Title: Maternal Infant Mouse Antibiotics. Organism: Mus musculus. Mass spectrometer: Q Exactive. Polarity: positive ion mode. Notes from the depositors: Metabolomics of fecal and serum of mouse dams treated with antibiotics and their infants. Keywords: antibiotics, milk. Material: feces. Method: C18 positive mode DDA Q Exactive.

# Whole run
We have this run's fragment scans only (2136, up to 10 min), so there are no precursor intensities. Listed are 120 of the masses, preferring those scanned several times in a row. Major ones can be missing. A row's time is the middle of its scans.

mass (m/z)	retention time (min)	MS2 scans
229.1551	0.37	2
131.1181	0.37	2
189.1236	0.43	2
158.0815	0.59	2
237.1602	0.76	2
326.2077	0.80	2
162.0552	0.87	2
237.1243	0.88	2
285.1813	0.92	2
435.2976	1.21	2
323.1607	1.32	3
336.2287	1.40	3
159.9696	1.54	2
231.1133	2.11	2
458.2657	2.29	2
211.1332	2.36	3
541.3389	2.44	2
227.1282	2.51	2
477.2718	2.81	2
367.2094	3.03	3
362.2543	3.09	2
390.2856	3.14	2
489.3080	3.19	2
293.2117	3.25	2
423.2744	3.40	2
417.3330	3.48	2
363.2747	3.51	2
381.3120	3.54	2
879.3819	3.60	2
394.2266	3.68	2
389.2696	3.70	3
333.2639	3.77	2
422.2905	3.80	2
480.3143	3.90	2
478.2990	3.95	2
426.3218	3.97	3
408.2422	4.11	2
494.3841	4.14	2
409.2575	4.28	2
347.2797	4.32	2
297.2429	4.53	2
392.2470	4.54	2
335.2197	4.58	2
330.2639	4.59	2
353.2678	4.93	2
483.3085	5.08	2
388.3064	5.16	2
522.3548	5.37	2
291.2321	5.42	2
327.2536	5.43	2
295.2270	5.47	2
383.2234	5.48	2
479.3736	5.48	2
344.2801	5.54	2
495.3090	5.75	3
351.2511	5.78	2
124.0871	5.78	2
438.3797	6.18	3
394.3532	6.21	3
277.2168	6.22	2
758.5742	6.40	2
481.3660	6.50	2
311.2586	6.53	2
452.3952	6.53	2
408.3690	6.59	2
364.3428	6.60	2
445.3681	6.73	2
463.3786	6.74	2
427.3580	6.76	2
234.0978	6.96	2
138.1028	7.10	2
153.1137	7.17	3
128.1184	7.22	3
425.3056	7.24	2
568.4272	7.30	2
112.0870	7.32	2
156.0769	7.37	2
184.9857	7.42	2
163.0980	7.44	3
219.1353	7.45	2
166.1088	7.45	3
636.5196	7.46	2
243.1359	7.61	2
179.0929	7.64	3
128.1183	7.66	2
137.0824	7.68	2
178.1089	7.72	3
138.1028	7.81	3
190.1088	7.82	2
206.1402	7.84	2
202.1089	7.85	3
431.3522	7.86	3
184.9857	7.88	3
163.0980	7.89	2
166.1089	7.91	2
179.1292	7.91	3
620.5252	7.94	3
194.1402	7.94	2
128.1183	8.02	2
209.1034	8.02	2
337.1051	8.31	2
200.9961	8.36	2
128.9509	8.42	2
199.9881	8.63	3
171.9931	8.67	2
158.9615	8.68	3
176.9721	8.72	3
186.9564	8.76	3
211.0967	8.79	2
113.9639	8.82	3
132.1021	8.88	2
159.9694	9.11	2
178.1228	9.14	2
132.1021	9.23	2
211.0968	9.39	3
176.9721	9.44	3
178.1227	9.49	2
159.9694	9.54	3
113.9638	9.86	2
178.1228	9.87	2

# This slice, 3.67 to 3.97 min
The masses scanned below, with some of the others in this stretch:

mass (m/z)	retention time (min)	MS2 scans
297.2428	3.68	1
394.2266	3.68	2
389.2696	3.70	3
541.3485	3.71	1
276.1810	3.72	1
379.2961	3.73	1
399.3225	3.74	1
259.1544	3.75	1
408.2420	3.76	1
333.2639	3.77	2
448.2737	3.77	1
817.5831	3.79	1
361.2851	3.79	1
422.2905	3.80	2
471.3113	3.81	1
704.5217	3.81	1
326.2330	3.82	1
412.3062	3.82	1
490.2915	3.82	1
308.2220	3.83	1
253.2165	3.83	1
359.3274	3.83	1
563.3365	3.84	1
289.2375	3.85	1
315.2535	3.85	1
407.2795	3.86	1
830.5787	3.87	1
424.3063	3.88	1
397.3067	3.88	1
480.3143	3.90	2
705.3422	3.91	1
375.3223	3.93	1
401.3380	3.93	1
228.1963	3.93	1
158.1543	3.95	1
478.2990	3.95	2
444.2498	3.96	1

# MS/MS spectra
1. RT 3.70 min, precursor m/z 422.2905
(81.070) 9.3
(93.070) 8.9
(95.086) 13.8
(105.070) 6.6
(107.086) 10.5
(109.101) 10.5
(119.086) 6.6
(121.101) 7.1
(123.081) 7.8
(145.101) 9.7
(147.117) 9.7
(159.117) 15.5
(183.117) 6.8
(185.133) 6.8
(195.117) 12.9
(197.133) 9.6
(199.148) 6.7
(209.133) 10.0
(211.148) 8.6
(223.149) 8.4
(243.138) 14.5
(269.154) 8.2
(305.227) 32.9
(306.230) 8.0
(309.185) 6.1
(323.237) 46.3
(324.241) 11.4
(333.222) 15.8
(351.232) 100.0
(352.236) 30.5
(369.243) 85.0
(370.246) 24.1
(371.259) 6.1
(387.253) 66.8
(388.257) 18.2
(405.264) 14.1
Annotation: [M+NH4]+ of C24H36O5; a weak lead is 3a-7,12-diketo-cholanic-acid, CC(CCC(=O)O)C1CCC2C3C(=O)CC4CC(O)CCC4(C)C3CC(=O)C12C or something close to it. Confidence 0.65. Likely class: Steroids and steroid derivatives.
Peaks:
  81.070 C6H9+
  93.070 C7H9+
  95.086 C7H11+
  105.070 C8H9+
  107.086 C8H11+
  109.101 C8H13+
  119.086 C9H11+
  123.081 C8H11O+
  145.101 C11H13+
  147.117 C11H15+
  159.117 C12H15+
  183.117 C14H15+
  185.133 C14H17+
  195.117 C15H15+
  197.133 C15H17+
  199.148 C15H19+
  209.133 C16H17+
  211.148 C16H19+
  223.149 C17H19+
  305.227 C23H29+
  309.185 C21H25O2+
  323.237 C23H31O+
  333.222 C24H29O+
  351.232 C24H31O2+
  369.243 C24H33O3+ loss of 2 H2O + NH3
  387.253 C24H35O4+ loss of H2O + NH3
  405.264 C24H37O5+ loss of NH3
Candidates for C24H36O5 [M+NH4]+, with the chance of each:
  3a-7,12-diketo-cholanic-acid, CC(CCC(=O)O)C1CCC2C3C(=O)CC4CC(O)CCC4(C)C3CC(=O)C12C 0.34
  3alpha-Hydroxy-1,7-dioxo-5beta-cholan-24-oic Acid, CC(CCC(=O)O)C1CCC2C3C(=O)CC4CC(O)CC(=O)C4(C)C3CCC12C 0.05
  CC(CCC(=O)O)C1CCC2C3CC(=O)C4CC(=O)CCC4(C)C3CC(O)C12C 0.03
  something else 0.58

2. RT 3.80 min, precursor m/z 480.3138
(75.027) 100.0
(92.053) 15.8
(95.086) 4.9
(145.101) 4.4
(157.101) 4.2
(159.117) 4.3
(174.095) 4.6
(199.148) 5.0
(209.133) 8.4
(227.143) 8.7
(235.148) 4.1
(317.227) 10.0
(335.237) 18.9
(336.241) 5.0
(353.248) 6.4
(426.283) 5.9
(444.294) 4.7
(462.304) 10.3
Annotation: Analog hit: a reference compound | CSCCNC1CCC2(C)C(C1)CC(O)C1C2CC(O)C2(C)C(C(C)CCC(=O)O)CCC12 | [M+H]+ | delta -2.0157 | -H2. So [M+H]+ of C27H45NO4S. Treat the relationship as a lead only.
Peaks:
  75.027 C3H7S+
  92.053 C3H10NS+
  95.086 C7H11+
  145.101 C11H13+
  157.101 C12H13+
  159.117 C12H15+
  199.148 C15H19+
  209.133 C16H17+
  227.143 C16H19O+
  317.227 C24H29+
  335.237 C24H31O+
  353.248 C24H33O2+
  444.294 C27H42NO2S+ loss of 2 H2O
  462.304 C27H44NO3S+ loss of H2O

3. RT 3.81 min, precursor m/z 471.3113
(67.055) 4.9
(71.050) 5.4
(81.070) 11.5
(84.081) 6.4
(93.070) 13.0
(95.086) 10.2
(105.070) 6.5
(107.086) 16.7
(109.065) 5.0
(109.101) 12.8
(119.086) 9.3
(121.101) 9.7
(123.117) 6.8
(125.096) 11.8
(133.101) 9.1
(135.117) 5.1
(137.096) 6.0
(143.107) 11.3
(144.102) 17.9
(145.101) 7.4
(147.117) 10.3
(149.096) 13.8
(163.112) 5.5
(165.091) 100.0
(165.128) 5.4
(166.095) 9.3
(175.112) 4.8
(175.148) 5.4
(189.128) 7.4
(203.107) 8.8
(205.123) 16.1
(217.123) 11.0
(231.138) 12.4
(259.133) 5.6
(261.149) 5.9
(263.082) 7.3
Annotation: Ion formula C29H43O5+; adduct and structure open. Confidence 0.99.
Peaks:
  67.055 C5H7+
  71.050 C4H7O+
  81.070 C6H9+
  93.070 C7H9+
  95.086 C7H11+
  105.070 C8H9+
  107.086 C8H11+
  109.065 C7H9O+
  109.101 C8H13+
  119.086 C9H11+
  123.117 C9H15+
  125.096 C8H13O+
  133.101 C10H13+
  135.117 C10H15+
  137.096 C9H13O+
  143.107 C8H15O2+
  145.101 C11H13+
  147.117 C11H15+
  149.096 C10H13O+
  163.112 C11H15O+
  165.091 C10H13O2+
  165.128 C11H17O+
  175.112 C12H15O+
  175.148 C13H19+
  189.128 C13H17O+
  203.107 C13H15O2+
  205.123 C13H17O2+
  217.123 C14H17O2+
  231.138 C15H19O2+
  259.133 C16H19O3+
  261.149 C16H21O3+

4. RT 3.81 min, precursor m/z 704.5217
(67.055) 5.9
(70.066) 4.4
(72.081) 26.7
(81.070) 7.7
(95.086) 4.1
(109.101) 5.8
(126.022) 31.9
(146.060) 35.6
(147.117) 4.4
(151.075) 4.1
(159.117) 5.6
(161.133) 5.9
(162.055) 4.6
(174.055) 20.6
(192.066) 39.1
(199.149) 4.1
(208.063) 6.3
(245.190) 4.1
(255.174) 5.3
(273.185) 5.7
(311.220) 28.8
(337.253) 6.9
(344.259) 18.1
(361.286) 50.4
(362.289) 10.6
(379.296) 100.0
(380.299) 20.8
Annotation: By mass alone: 161.133 C12H17+, 159.117 C12H15+, 109.101 C8H13+, 81.070 C6H9+, 72.081 C4H10N+, 67.055 C5H7+.

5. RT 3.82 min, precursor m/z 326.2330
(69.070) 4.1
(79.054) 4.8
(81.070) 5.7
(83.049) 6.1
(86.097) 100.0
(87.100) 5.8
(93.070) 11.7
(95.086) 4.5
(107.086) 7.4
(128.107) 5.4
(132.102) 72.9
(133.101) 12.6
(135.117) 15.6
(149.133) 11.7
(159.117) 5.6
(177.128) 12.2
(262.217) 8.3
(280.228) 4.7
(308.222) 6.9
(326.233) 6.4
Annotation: Ion C18H32NO4+, likely [M+H]+ of C18H31NO4; structure open. Confidence 0.70. Likely class: Carboxylic acids and derivatives.
Peaks:
  69.070 C5H9+
  79.054 C6H7+
  81.070 C6H9+
  83.049 C5H7O+
  86.097 C5H12N+
  93.070 C7H9+
  95.086 C7H11+
  107.086 C8H11+
  128.107 C7H14NO+ loss of C11H18O3
  132.102 C6H14NO2+ loss of C12H18O2
  133.101 C10H13+ loss of C8H19NO4
  135.117 C10H15+ loss of C8H17NO4
  149.133 C11H17+ loss of C7H15NO4
  159.117 C12H15+
  177.128 C12H17O+ loss of C6H15NO3
  262.217 C17H28NO+ loss of CH2O2 + H2O
  280.228 C17H30NO2+ loss of CH2O2
  308.222 C18H30NO3+ loss of H2O
  326.233 precursor
Candidates for C18H31NO4 [M+H]+, with the chance of each:
  N-<9,10-dihydrojasmonoyl>-(S)-isoleucine, CCCCCC1C(=O)CCC1CC(=O)NC(C(=O)O)C(C)CC 0.21
  something else 0.79

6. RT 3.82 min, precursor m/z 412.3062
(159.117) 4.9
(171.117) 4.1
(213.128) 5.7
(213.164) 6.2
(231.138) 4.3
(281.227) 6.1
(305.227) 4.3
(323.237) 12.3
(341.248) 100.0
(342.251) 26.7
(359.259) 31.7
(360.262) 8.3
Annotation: Tentatively Norcholic acid, CC(CC(=O)O)C1CCC2C3C(O)CC4CC(O)CCC4(C)C3CC(O)C12C (C23H38O5, [M+NH4]+). Confidence 0.53. Likely class: Steroids and steroid derivatives.
Peaks:
  159.117 C12H15+
  171.117 C13H15+
  213.128 C15H17O+
  213.164 C16H21+
  281.227 C21H29+
  323.237 C23H31O+
  341.248 C23H33O2+
  359.259 C23H35O3+ loss of 2 H2O + NH3
Candidates for C23H38O5 [M+NH4]+, with the chance of each:
  Norcholic acid, CC(CC(=O)O)C1CCC2C3C(O)CC4CC(O)CCC4(C)C3CC(O)C12C 0.53
  CC(CCC(=O)O)C1CCC2C1C(O)CC1C2C(O)CC2CC(O)CCC21C 0.08
  CC(CCC(=O)O)C1CCC2C3C(O)CC4CC(O)CCC4C3CC(O)C12C 0.05
  Noravicholic acid, CC(CC(=O)O)C1C(O)CC2C3C(O)CC4CC(O)CCC4(C)C3CCC21C 0.04
  CC(CCC(=O)O)C1C(O)CC2C1CCC1C2C(O)CC2CC(O)CCC21C 0.04
  something else 0.26

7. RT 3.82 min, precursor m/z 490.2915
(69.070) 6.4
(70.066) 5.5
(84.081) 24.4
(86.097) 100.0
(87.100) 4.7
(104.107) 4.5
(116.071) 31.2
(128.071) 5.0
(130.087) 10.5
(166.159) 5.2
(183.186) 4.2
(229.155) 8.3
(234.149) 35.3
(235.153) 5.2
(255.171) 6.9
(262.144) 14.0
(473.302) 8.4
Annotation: Ion C26H40N3O6+, likely [M+H]+ of C26H39N3O6; structure open. Confidence 0.96. Likely class: Carboxylic acids and derivatives.
Peaks:
  69.070 C5H9+
  70.066 C4H8N+
  84.081 C5H10N+
  86.097 C5H12N+
  104.107 C5H14NO+
  116.071 C5H10NO2+
  128.071 C6H10NO2+
  130.087 C6H12NO2+
  166.159 C11H20N+
  183.186 C11H23N2+
  229.155 C11H21N2O3+
  234.149 C14H20NO2+
  255.171 C13H23N2O3+
  262.144 C15H20NO3+

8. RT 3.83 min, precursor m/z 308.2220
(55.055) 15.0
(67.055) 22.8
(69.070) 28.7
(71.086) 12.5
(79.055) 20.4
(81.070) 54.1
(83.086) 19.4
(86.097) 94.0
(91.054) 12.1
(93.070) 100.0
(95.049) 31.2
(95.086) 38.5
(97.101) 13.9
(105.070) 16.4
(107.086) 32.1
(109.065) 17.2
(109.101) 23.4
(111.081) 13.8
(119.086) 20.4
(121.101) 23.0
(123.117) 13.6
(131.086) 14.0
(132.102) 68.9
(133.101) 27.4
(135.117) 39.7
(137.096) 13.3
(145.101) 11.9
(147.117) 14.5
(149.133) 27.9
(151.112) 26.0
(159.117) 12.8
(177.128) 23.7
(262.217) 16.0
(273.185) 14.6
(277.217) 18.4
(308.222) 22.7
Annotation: Appears at about the same time as scan 5, and the two masses fit one molecule, C18H31NO4, as [M+H]+ there and [M+H-H2O]+ here. So this ion is probably C18H30NO3+.
Peaks:
  55.055 C4H7+
  67.055 C5H7+
  69.070 C5H9+
  71.086 C5H11+
  79.055 C6H7+
  81.070 C6H9+
  83.086 C6H11+
  86.097 C5H12N+
  91.054 C7H7+
  93.070 C7H9+
  95.049 C6H7O+
  95.086 C7H11+
  97.101 C7H13+
  105.070 C8H9+
  107.086 C8H11+
  109.065 C7H9O+ loss of C11H21NO2
  109.101 C8H13+ loss of C10H17NO3
  111.081 C7H11O+ loss of C11H19NO2
  119.086 C9H11+ loss of C9H19NO3
  123.117 C9H15+ loss of C9H15NO3
  131.086 C10H11+ loss of C8H19NO3
  132.102 C6H14NO2+ loss of C12H16O
  133.101 C10H13+ loss of C8H17NO3
  135.117 C10H15+ loss of C8H15NO3
  137.096 C9H13O+ loss of C9H17NO2
  145.101 C11H13+ loss of C7H17NO3
  147.117 C11H15+ loss of C7H15NO3
  149.133 C11H17+ loss of C7H13NO3
  151.112 C10H15O+ loss of C8H15NO2
  159.117 C12H15+ loss of C6H15NO3
  177.128 C12H17O+ loss of C6H13NO2
  262.217 C17H28NO+ loss of CH2O2
  273.185 C18H25O2+ loss of H2O + NH3
  308.222 precursor

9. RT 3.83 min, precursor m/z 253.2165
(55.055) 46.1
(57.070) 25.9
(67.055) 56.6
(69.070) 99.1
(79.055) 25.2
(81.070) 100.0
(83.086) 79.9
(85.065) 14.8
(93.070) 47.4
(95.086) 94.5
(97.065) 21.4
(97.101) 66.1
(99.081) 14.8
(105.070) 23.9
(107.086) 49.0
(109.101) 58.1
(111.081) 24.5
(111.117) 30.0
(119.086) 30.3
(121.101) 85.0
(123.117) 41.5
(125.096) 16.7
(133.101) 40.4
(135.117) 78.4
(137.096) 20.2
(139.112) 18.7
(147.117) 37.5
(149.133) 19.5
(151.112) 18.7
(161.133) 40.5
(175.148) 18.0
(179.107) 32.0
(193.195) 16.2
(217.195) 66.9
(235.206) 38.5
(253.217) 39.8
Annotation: Ion formula C16H29O2+; adduct and structure open. Confidence 1.00. Likely class: Fatty Acyls.
Peaks:
  55.055 C4H7+ loss of C12H22O2
  57.070 C4H9+ loss of C12H20O2
  67.055 C5H7+ loss of C11H22O2
  69.070 C5H9+ loss of C11H20O2
  79.055 C6H7+ loss of C10H22O2
  81.070 C6H9+ loss of C10H20O2
  83.086 C6H11+ loss of C10H18O2
  85.065 C5H9O+ loss of C11H20O
  93.070 C7H9+ loss of C9H20O2
  95.086 C7H11+ loss of C9H18O2
  97.065 C6H9O+ loss of C10H20O
  97.101 C7H13+ loss of C9H16O2
  99.081 C6H11O+ loss of C10H18O
  105.070 C8H9+
  107.086 C8H11+ loss of C8H18O2
  109.101 C8H13+ loss of C8H16O2
  111.081 C7H11O+ loss of C9H18O
  111.117 C8H15+ loss of C8H14O2
  119.086 C9H11+
  123.117 C9H15+ loss of C7H14O2
  125.096 C8H13O+ loss of C8H16O
  133.101 C10H13+
  135.117 C10H15+ loss of C6H14O2
  137.096 C9H13O+ loss of C7H16O
  139.112 C9H15O+ loss of C7H14O
  149.133 C11H17+ loss of C5H12O2
  151.112 C10H15O+ loss of C6H14O
  175.148 C13H19+
  193.195 C14H25+ loss of C2H4O2
  217.195 C16H25+ loss of 2 H2O
  235.206 C16H27O+ loss of H2O
  253.217 precursor

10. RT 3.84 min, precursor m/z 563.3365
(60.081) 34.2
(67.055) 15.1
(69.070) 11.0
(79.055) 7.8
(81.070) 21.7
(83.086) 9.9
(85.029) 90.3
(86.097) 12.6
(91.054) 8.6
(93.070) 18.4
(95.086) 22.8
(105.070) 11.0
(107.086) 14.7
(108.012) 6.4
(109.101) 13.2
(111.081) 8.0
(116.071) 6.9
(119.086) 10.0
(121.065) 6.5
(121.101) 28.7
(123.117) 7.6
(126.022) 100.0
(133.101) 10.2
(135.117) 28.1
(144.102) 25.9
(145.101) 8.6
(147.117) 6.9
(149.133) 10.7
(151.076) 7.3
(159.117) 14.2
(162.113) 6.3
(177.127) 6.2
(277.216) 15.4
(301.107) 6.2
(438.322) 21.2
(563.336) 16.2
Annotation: Ion C27H51N2O8S+, likely [M+H]+ of C27H50N2O8S; structure open. Confidence 0.93.
Peaks:
  60.081 C3H10N+
  67.055 C5H7+
  69.070 C5H9+
  79.055 C6H7+
  81.070 C6H9+
  83.086 C6H11+
  85.029 C4H5O2+
  86.097 C5H12N+
  91.054 C7H7+
  93.070 C7H9+
  95.086 C7H11+
  105.070 C8H9+
  107.086 C8H11+
  108.012 C2H6NO2S+
  109.101 C8H13+
  111.081 C7H11O+
  116.071 C5H10NO2+
  119.086 C9H11+
  121.065 C8H9O+
  123.117 C9H15+
  126.022 C2H8NO3S+
  133.101 C10H13+
  135.117 C10H15+
  144.102 C7H14NO2+
  145.101 C11H13+
  147.117 C11H15+
  149.133 C11H17+
  151.076 C9H11O2+
  159.117 C12H15+
  162.113 C7H16NO3+
  177.127 C12H17O+
  277.216 C18H29O2+
  438.322 C25H44NO5+ loss of C2H7NO3S
  563.336 precursor
Candidates for C27H50N2O8S [M+H]+, with the chance of each:
  C[N+](C)(C)CC(CC(=O)[O-])OC(=O)CCCCCCCC=CCCCCCCCC(=O)NCCS(=O)(=O)O (in silico) 0.19
  something else 0.81

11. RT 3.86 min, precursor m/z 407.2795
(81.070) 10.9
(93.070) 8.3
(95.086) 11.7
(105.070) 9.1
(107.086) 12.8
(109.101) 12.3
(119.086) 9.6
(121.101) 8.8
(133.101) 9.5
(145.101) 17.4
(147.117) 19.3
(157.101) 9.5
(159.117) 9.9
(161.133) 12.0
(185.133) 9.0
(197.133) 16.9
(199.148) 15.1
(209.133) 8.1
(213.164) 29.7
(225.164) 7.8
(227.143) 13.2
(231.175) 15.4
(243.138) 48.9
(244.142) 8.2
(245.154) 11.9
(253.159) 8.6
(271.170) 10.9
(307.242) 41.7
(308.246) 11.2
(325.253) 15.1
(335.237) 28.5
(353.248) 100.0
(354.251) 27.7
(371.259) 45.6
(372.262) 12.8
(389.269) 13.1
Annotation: [M+H]+, C24H38O5, C12CCC(C(C)CCC(=O)O)C1(C)C(=O)CC1C2C(O)CC2CC(O)CCC21C, 3-alpha-7-beta-12-keto [level 2]. (Lipids and lipid-like molecules / Steroids and steroid derivatives).
Peaks:
  81.070 C6H9+
  93.070 C7H9+
  95.086 C7H11+
  105.070 C8H9+
  107.086 C8H11+
  109.101 C8H13+
  119.086 C9H11+
  133.101 C10H13+
  145.101 C11H13+
  147.117 C11H15+
  157.101 C12H13+
  159.117 C12H15+
  161.133 C12H17+
  185.133 C14H17+
  197.133 C15H17+
  199.148 C15H19+
  209.133 C16H17+
  213.164 C16H21+ loss of C8H18O5
  231.175 C16H23O+ loss of C8H16O4
  245.154 C16H21O2+ loss of C8H18O3
  307.242 C23H31+
  325.253 C23H33O+
  335.237 C24H31O+
  353.248 C24H33O2+ loss of 3 H2O
  371.259 C24H35O3+ loss of 2 H2O
  389.269 C24H37O4+ loss of H2O

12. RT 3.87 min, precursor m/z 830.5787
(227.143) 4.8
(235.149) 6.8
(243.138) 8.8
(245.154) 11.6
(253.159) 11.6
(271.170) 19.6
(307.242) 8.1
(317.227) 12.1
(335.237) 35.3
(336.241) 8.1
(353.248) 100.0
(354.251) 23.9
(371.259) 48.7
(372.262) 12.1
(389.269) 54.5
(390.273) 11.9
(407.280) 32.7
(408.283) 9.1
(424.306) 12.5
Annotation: Appears at about the same time as scan 11, and the two masses fit one molecule, C24H38O5, as [M+H]+ there and [2M+NH4]+ here. From this scan alone: [2M+NH4]+ of C24H38O5; probably 3-Dehydrocholic acid, CC(CCC(=O)O)C1CCC2C3C(O)CC4CC(=O)CCC4(C)C3CC(O)C12C or a near isomer. Confidence 0.82. Likely class: Steroids and steroid derivatives. This ion alone may not settle the call.
Peaks:
  227.143 C16H19O+
  235.149 C18H19+
  243.138 C16H19O2+
  245.154 C16H21O2+
  253.159 C18H21O+
  271.170 C18H23O2+
  307.242 C23H31+
  317.227 C24H29+
  335.237 C24H31O+
  353.248 C24H33O2+
  371.259 C24H35O3+
  389.269 C24H37O4+
  407.280 C24H39O5+
  424.306 C24H42NO5+

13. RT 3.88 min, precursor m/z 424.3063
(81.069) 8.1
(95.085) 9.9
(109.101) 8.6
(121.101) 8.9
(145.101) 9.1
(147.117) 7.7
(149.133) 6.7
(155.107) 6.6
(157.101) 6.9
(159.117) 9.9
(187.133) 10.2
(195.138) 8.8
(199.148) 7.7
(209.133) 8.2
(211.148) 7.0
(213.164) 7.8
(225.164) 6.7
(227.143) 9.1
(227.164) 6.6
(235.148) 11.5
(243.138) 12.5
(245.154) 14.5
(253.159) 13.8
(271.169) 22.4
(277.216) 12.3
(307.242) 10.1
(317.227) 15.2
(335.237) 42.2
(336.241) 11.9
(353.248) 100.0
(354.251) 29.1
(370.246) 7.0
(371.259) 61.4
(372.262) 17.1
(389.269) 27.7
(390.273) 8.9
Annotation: Comes out with scan 11, and together they fit one molecule, C24H38O5, as [M+H]+ there and [M+NH4]+ here. Without that clue: [M+NH4]+ of C24H38O5; probably CC(CCC(=O)O)C1CCC2C3C(=O)C(O)C4CC(O)CCC4(C)C3CCC12C or a near isomer. Confidence 0.71. Likely class: Steroids and steroid derivatives.
Peaks:
  81.069 C6H9+
  95.085 C7H11+
  109.101 C8H13+
  145.101 C11H13+
  147.117 C11H15+
  149.133 C11H17+
  155.107 C9H15O2+
  157.101 C12H13+
  159.117 C12H15+
  187.133 C10H19O3+
  195.138 C12H19O2+
  199.148 C15H19+
  209.133 C16H17+
  211.148 C16H19+
  213.164 C16H21+
  225.164 C17H21+
  227.143 C16H19O+
  227.164 C13H23O3+ loss of C11H19NO2
  277.216 C18H29O2+ loss of C6H13NO3
  307.242 C23H31+
  335.237 C24H31O+
  353.248 C24H33O2+
  371.259 C24H35O3+ loss of 2 H2O + NH3
  389.269 C24H37O4+ loss of H2O + NH3
Candidates for C24H38O5 [M+NH4]+, with the chance of each:
  CC(CCC(=O)O)C1CCC2C3C(=O)C(O)C4CC(O)CCC4(C)C3CCC12C 0.14
  something else 0.86

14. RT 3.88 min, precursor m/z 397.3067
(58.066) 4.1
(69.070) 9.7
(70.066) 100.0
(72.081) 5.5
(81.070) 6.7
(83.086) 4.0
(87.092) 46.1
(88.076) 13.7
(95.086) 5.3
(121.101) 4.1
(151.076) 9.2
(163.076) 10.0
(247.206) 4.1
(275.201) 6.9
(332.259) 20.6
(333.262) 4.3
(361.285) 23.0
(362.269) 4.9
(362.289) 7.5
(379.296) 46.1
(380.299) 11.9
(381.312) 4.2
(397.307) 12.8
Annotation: Tentative composition C22H41N2O4+. Confidence 0.73.
Peaks:
  58.066 C3H8N+
  69.070 C5H9+
  70.066 C4H8N+
  72.081 C4H10N+
  81.070 C6H9+
  83.086 C6H11+
  87.092 C4H11N2+
  88.076 C4H10NO+
  95.086 C7H11+
  151.076 C9H11O2+
  163.076 C10H11O2+
  247.206 C17H27O+ loss of C5H14N2O3
  332.259 C21H34NO2+
  361.285 C22H37N2O2+ loss of 2 H2O
  362.269 C22H36NO3+ loss of H2O + NH3
  379.296 C22H39N2O3+ loss of H2O
  397.307 precursor

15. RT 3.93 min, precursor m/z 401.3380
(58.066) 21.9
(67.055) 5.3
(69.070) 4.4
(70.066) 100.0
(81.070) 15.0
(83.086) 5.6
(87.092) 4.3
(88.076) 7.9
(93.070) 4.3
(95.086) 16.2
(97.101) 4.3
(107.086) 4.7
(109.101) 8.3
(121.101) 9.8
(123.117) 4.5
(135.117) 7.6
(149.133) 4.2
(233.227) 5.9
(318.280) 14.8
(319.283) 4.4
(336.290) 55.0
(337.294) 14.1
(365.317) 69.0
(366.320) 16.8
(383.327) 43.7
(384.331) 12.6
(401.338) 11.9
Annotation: Ion C22H45N2O4+, likely [M+H]+ of C22H44N2O4; structure open. Confidence 0.96.
Peaks:
  58.066 C3H8N+
  67.055 C5H7+
  69.070 C5H9+
  70.066 C4H8N+
  81.070 C6H9+
  83.086 C6H11+
  87.092 C4H11N2+
  88.076 C4H10NO+
  93.070 C7H9+
  95.086 C7H11+
  97.101 C7H13+
  107.086 C8H11+
  109.101 C8H13+
  123.117 C9H15+
  135.117 C10H15+
  149.133 C11H17+
  318.280 C21H36NO+
  336.290 C21H38NO2+
  365.317 C22H41N2O2+ loss of 2 H2O
  383.327 C22H43N2O3+ loss of H2O
  401.338 precursor

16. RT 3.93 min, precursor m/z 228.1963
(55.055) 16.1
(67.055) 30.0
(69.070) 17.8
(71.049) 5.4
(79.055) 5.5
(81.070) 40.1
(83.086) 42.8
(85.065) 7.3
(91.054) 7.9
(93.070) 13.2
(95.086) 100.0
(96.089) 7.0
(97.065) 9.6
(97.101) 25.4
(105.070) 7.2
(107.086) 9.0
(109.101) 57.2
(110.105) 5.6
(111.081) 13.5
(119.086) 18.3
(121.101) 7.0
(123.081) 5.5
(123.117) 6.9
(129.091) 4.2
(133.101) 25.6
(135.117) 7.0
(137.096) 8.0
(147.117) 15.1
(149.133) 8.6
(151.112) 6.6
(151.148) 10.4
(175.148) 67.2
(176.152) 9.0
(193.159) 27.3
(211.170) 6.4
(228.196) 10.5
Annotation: Ion formula C13H26NO2+; adduct and structure open. Confidence 1.00. Likely class: Fatty Acyls.
Peaks:
  55.055 C4H7+ loss of C9H19NO2
  67.055 C5H7+ loss of C8H19NO2
  69.070 C5H9+ loss of C8H17NO2
  71.049 C4H7O+ loss of C9H19NO
  79.055 C6H7+
  81.070 C6H9+ loss of C7H17NO2
  83.086 C6H11+ loss of C7H15NO2
  85.065 C5H9O+ loss of C8H17NO
  91.054 C7H7+
  93.070 C7H9+
  95.086 C7H11+ loss of C6H15NO2
  97.065 C6H9O+ loss of C7H17NO
  97.101 C7H13+ loss of C6H13NO2
  105.070 C8H9+
  107.086 C8H11+
  109.101 C8H13+ loss of C5H13NO2
  111.081 C7H11O+ loss of C6H15NO
  119.086 C9H11+
  123.081 C8H11O+
  123.117 C9H15+ loss of C4H11NO2
  129.091 C7H13O2+ loss of C6H13N
  133.101 C10H13+
  135.117 C10H15+
  147.117 C11H15+
  149.133 C11H17+
  151.112 C10H15O+
  151.148 C11H19+ loss of C2H7NO2
  175.148 C13H19+ loss of 2 H2O + NH3
  193.159 C13H21O+ loss of H2O + NH3
  211.170 C13H23O2+ loss of NH3
  228.196 precursor

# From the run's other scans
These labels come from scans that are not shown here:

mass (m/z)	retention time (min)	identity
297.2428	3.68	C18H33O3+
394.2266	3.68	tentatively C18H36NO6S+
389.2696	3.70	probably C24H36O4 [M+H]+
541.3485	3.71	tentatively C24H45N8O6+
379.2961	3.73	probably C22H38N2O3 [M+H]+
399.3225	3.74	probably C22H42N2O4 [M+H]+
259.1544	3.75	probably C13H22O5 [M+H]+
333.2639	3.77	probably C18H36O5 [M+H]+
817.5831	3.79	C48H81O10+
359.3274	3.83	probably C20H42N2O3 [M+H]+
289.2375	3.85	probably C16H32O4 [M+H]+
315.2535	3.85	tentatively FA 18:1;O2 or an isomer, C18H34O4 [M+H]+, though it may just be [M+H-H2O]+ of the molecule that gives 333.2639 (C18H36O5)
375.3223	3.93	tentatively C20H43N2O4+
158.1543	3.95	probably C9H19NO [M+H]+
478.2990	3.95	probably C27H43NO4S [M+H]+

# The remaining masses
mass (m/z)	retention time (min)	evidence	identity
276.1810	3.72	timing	probably [M+NH4]+ of the molecule that gives 259.1544 (C13H22O5)
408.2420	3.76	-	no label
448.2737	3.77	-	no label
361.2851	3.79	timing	probably [M+H-H2O]+ of the molecule that gives 379.2961 (C22H38N2O3)
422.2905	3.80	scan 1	tentatively 3a-7,12-diketo-cholanic-acid or an isomer, C24H36O5 [M+NH4]+
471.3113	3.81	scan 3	C29H43O5+
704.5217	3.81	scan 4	no label
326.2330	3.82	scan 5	probably C18H31NO4 [M+H]+
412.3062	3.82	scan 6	tentatively Norcholic acid, C23H38O5 [M+NH4]+
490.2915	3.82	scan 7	probably C26H39N3O6 [M+H]+
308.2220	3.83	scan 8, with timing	probably [M+H-H2O]+ of the molecule that gives 326.2330 (C18H31NO4)
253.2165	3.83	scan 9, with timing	probably [M+H-2H2O]+ of the molecule that gives 289.2375 (C16H32O4)
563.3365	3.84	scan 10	probably C27H50N2O8S [M+H]+
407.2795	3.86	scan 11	putatively 3-alpha-7-beta-12-keto, C24H38O5 [M+H]+
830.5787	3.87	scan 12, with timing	likely 3-Dehydrocholic acid or an isomer, C24H38O5 [2M+NH4]+, though it may just be [2M+NH4]+ of the molecule that gives 407.2795 (putatively 3-alpha-7-beta-12-keto)
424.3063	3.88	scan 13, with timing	likely CC(CCC(=O)O)C1CCC2C3C(=O)C(O)C4CC(O)CCC4(C)C3CCC12C or an isomer, C24H38O5 [M+NH4]+, though it may just be [M+NH4]+ of the molecule that gives 407.2795 (putatively 3-alpha-7-beta-12-keto)
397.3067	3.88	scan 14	tentatively C22H41N2O4+
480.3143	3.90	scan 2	probably C27H45NO4S [M+H]+
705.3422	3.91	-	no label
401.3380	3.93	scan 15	probably C22H44N2O4 [M+H]+
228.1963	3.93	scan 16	C13H26NO2+
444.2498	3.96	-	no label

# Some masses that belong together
- At 3.73 min, 2 masses probably come from one molecule, C22H38N2O3: 379.2961 [M+H]+ and 361.2851 [M+H-H2O]+.
- At 3.75 min, 2 masses probably come from one molecule, C13H22O5: 259.1544 [M+H]+ and 276.1810 [M+NH4]+.
- At 3.82 min, 2 masses probably come from one molecule, C18H31NO4: 326.2330 [M+H]+ and 308.2220 [M+H-H2O]+.
- At 3.85 min, 2 masses probably come from one molecule, C16H32O4: 289.2375 [M+H]+ and 253.2165 [M+H-2H2O]+.